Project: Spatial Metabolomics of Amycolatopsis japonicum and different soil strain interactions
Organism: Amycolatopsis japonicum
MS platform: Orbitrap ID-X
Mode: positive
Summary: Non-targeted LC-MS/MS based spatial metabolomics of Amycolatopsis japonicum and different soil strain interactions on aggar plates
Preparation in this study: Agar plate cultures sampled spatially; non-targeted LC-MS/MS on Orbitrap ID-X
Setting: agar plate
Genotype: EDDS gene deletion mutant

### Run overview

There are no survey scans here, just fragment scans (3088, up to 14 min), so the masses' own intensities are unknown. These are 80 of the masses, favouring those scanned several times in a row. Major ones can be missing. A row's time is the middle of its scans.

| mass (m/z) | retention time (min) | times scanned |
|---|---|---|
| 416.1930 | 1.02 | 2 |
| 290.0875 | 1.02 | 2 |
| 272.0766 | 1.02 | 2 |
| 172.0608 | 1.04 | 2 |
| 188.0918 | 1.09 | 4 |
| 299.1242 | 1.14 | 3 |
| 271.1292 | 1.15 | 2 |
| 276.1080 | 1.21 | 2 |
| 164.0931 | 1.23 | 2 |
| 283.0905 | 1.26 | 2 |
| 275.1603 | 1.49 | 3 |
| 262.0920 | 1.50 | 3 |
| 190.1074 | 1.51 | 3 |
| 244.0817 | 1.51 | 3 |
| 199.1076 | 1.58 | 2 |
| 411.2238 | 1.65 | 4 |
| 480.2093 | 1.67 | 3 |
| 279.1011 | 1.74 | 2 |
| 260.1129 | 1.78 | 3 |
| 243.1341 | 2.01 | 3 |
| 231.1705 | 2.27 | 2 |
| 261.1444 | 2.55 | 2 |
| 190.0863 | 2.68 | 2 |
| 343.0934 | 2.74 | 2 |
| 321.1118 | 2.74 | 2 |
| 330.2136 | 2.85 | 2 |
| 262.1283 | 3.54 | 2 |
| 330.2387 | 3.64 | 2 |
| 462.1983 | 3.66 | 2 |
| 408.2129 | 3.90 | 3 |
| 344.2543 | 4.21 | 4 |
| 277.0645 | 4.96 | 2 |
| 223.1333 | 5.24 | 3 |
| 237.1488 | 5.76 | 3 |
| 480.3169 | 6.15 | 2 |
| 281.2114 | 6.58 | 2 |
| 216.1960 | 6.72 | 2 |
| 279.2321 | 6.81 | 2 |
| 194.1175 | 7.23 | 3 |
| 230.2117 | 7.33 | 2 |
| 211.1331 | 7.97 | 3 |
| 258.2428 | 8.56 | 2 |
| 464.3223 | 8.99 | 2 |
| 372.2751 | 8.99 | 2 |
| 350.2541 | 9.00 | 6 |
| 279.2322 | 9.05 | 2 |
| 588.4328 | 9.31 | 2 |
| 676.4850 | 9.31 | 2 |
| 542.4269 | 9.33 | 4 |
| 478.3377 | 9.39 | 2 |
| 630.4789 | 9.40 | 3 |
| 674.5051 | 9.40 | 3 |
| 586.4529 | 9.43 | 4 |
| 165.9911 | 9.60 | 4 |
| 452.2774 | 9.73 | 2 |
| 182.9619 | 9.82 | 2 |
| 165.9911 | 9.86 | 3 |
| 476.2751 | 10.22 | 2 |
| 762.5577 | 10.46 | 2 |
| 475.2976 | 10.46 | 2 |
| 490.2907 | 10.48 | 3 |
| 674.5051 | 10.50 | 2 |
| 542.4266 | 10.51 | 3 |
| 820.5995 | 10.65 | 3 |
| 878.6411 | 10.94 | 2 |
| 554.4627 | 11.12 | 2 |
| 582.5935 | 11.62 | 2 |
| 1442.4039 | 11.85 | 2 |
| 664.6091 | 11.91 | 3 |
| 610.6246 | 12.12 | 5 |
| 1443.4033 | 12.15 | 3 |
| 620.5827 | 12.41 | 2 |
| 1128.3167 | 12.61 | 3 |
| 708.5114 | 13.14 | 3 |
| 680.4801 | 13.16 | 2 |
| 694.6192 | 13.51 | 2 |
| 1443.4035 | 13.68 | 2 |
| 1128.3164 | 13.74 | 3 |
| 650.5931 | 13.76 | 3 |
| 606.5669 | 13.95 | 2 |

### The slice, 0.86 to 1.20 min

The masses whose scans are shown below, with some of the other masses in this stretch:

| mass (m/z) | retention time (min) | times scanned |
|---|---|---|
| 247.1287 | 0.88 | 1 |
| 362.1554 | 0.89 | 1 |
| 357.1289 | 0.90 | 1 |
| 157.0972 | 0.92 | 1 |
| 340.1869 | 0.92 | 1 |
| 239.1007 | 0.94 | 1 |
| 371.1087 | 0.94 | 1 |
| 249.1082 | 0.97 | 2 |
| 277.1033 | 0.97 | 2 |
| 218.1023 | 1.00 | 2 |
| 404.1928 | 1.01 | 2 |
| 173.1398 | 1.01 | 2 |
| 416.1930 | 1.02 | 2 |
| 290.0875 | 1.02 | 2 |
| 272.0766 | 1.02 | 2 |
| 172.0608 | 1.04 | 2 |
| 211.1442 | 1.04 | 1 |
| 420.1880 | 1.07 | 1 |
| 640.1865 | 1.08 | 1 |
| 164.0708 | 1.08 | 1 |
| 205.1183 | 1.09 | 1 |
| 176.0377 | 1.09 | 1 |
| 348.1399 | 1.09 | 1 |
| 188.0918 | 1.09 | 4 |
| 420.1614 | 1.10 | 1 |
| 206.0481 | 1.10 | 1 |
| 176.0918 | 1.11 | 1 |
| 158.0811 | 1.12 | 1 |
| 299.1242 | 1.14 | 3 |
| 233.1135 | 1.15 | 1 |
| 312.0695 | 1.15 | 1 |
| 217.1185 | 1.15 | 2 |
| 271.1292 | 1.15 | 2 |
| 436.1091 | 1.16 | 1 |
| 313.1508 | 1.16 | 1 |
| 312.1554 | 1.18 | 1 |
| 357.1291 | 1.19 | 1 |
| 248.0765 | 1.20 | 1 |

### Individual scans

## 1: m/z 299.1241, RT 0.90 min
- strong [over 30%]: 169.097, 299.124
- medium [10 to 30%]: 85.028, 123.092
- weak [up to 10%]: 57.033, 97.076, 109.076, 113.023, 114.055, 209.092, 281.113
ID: Ion formula C13H19N2O6+; adduct and structure open. Confidence 1.00. Likely class: Carboxylic acids and derivatives.

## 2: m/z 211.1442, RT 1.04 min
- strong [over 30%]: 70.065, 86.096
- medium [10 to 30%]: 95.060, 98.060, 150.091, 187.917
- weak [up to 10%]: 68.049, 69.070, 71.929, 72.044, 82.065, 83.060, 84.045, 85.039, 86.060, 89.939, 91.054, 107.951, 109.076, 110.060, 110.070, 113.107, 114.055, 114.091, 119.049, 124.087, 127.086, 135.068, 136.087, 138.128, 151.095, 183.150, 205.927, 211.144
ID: Likely Cyclo(proline-leucine), CC(C)CC1NC(=O)C2CCCN2C1=O or a close isomer (C11H18N2O2, [M+H]+). Confidence 0.78. Likely class: Carboxylic acids and derivatives.

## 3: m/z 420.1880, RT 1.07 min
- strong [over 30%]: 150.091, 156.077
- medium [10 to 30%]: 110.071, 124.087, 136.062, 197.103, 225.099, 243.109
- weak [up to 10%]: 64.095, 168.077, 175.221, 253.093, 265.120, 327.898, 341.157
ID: Likely formula C19H25N5O6 ([M+H]+, ion C19H26N5O6+). Confidence 0.94.

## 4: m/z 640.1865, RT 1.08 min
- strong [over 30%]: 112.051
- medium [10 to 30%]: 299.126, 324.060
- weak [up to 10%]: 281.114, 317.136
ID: Ion formula C22H35N5O15P+; adduct and structure open. Confidence 0.99.

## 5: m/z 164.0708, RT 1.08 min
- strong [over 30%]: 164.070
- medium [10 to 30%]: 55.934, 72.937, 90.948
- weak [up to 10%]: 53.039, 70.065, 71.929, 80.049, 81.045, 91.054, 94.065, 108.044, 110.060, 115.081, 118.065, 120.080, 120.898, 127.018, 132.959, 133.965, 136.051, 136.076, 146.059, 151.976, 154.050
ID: Mass differences fit H2O to 146.059, CO to 136.076, CO2 to 120.080, CH2O2 to 118.065. Tentative composition C9H10NO2+.

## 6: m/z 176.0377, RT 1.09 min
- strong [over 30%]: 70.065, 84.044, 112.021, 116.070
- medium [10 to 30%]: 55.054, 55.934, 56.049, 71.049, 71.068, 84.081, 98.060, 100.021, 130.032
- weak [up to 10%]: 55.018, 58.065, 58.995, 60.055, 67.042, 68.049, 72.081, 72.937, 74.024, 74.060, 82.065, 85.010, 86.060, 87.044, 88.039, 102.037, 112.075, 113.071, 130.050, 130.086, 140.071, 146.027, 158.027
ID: Ion formula C6H10NO3S+; adduct and structure open. Confidence 0.96.

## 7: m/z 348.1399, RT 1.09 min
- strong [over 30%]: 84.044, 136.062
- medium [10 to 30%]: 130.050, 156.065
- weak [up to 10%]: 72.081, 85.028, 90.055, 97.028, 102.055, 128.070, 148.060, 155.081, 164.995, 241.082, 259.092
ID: Tentative composition C13H22N3O8+.

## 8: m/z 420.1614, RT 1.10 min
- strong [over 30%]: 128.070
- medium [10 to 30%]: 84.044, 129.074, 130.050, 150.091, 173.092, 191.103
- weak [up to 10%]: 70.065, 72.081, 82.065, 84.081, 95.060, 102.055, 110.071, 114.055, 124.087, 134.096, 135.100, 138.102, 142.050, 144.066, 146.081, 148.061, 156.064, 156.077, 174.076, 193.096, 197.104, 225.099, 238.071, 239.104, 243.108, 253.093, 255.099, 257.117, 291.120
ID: Likely formula C16H25N3O10 ([M+H]+, ion C16H26N3O10+). Confidence 0.99. Likely class: Carboxylic acids and derivatives.

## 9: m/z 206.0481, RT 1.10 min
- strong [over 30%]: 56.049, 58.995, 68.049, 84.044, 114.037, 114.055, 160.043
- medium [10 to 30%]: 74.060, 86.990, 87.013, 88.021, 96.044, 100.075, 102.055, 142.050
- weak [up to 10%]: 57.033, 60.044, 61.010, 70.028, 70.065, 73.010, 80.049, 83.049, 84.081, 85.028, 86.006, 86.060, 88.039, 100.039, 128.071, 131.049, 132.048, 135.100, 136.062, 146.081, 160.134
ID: Likely formula C7H11NO4S ([M+H]+, ion C7H12NO4S+). Confidence 0.87. Likely class: Carboxylic acids and derivatives.

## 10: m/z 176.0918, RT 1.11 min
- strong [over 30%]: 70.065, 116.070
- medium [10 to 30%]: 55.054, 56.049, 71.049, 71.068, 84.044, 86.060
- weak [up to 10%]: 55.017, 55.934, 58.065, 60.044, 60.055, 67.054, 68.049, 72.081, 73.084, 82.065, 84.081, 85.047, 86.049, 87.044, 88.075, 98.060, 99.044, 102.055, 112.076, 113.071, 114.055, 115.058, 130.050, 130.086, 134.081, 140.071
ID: Likely formula C7H13NO4 ([M+H]+, ion C7H14NO4+). Confidence 0.96.

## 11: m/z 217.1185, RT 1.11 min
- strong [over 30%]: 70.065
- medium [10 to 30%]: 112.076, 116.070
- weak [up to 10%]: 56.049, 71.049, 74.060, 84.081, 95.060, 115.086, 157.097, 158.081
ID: Likely formula C9H16N2O4 ([M+H]+, ion C9H17N2O4+). Confidence 0.99. Likely class: Carboxylic acids and derivatives.
Chance of each structure for C9H16N2O4 [M+H]+:
  2,5-Bis(acetylamino)pentanoic acid, CC(=O)NCCCC(NC(C)=O)C(=O)O, p=27%
  5-amino-2-(diacetylamino)pentanoic acid, CC(=O)N(C(C)=O)C(CCCN)C(=O)O, p=4%
  other, p=69%

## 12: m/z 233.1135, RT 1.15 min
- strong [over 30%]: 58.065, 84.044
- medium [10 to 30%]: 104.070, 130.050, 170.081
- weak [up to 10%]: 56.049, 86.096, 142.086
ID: Mass differences fit C5H7NO3 to 104.070. [M+H]+ of C9H16N2O5, probably gamma-Glutamyl-2-aminobutyric acid, CCC(NC(=O)CCC(N)C(=O)O)C(=O)O. Confidence 0.83. Likely class: Carboxylic acids and derivatives.
Chance of each structure for C9H16N2O5 [M+H]+:
  gamma-Glutamyl-2-aminobutyric acid, CCC(NC(=O)CCC(N)C(=O)O)C(=O)O, p=83%
  other, p=17%

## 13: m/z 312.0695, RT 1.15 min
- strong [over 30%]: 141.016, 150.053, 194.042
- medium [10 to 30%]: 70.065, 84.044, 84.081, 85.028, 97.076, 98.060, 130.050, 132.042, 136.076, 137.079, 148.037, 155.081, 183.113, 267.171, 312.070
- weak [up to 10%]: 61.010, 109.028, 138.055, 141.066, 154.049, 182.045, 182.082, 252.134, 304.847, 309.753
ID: Tentative composition C11H15NNaO8+. This ion alone may not settle the call. Confidence 0.82.

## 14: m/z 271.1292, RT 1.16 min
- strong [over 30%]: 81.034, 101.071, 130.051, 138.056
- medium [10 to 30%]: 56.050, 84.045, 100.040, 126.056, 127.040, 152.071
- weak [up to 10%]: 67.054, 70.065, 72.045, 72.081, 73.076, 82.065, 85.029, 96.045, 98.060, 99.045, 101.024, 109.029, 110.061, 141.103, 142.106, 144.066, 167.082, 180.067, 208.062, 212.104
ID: Ion formula C12H19N2O5+; adduct and structure open. This scan alone may not settle the call. Confidence 0.96.

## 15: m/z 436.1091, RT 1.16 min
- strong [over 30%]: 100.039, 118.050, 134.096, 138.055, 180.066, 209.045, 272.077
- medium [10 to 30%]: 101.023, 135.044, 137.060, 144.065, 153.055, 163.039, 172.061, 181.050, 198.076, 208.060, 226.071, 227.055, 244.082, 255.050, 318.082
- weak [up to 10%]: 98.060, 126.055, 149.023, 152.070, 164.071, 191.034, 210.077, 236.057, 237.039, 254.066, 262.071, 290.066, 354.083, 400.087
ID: By mass alone: 138.055 C7H8NO2+, 134.096 C9H12N+, 118.050 C4H8NO3+, 101.023 C4H5O3+, 100.039 C4H6NO2+. Tentative formulas, best first: C16H22NO13+, score 0.88; C17H26NO8S2+, score 0.11. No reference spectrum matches.

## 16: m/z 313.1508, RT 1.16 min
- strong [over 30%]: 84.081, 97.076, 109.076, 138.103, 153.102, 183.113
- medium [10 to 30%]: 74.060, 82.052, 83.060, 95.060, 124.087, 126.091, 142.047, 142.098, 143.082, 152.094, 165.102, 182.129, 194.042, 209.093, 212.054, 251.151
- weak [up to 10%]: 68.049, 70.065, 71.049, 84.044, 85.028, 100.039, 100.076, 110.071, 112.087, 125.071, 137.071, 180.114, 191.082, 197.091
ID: Tentative composition C13H21N4O5+. Confidence 0.59.

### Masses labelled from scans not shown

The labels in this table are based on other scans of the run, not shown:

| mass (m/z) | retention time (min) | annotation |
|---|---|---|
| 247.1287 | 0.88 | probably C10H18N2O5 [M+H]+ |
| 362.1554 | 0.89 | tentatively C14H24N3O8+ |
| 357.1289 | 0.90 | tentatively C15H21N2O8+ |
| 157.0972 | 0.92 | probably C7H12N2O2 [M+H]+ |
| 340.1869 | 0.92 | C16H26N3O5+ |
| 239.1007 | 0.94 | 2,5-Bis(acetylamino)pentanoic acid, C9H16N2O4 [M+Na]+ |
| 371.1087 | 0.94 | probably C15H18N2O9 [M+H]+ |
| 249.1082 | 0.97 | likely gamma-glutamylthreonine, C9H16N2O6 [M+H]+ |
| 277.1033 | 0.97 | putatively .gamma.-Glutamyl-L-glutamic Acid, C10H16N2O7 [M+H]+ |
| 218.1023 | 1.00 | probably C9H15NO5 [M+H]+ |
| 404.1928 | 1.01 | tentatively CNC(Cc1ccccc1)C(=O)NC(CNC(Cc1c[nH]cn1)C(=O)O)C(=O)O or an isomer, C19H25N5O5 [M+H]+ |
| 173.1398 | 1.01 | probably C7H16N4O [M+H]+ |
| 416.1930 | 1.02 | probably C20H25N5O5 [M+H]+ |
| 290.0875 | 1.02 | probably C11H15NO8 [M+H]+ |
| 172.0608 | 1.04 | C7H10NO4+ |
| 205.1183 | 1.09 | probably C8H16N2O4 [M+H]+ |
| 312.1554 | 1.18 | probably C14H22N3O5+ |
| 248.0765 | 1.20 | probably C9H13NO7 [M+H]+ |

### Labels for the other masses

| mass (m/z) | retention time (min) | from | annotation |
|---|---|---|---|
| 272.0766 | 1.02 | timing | probably [M+H-H2O]+ of the molecule that gives 290.0875 (C11H15NO8) |
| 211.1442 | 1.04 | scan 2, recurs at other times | likely Cyclo(proline-leucine) or an isomer, C11H18N2O2 [M+H]+ (perhaps background, or a peak's tail) |
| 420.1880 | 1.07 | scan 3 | probably C19H25N5O6 [M+H]+ |
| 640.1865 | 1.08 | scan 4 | C22H35N5O15P+ |
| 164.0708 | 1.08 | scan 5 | tentatively C9H10NO2+ |
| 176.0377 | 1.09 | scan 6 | C6H10NO3S+ |
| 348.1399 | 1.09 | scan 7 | tentatively C13H22N3O8+ |
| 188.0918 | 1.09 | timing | probably [M+H-NH3]+ of the molecule that gives 205.1183 (C8H16N2O4) |
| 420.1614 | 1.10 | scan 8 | probably C16H25N3O10 [M+H]+ |
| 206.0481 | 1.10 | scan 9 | probably C7H11NO4S [M+H]+ |
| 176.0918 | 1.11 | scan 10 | probably C7H13NO4 [M+H]+ |
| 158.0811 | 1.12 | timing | probably [M+H-H2O]+ of the molecule that gives 176.0918 (C7H13NO4) |
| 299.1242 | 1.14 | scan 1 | C13H19N2O6+ |
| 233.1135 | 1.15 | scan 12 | likely gamma-Glutamyl-2-aminobutyric acid, C9H16N2O5 [M+H]+ |
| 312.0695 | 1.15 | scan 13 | tentatively C11H15NNaO8+ |
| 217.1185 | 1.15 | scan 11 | probably C9H16N2O4 [M+H]+ |
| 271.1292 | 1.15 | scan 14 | probably C12H19N2O5+ |
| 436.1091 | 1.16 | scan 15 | unlabelled |
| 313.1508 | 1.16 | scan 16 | tentatively C13H21N4O5+ |
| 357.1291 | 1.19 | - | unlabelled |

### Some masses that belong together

- At 1.02 min, 2 masses probably come from one molecule, C11H15NO8: 290.0875 [M+H]+ and 272.0766 [M+H-H2O]+.
- At 1.09 min, 2 masses probably come from one molecule, C8H16N2O4: 205.1183 [M+H]+ and 188.0918 [M+H-NH3]+.
- At 1.11 min, 2 masses probably come from one molecule, C7H13NO4: 176.0918 [M+H]+ and 158.0811 [M+H-H2O]+.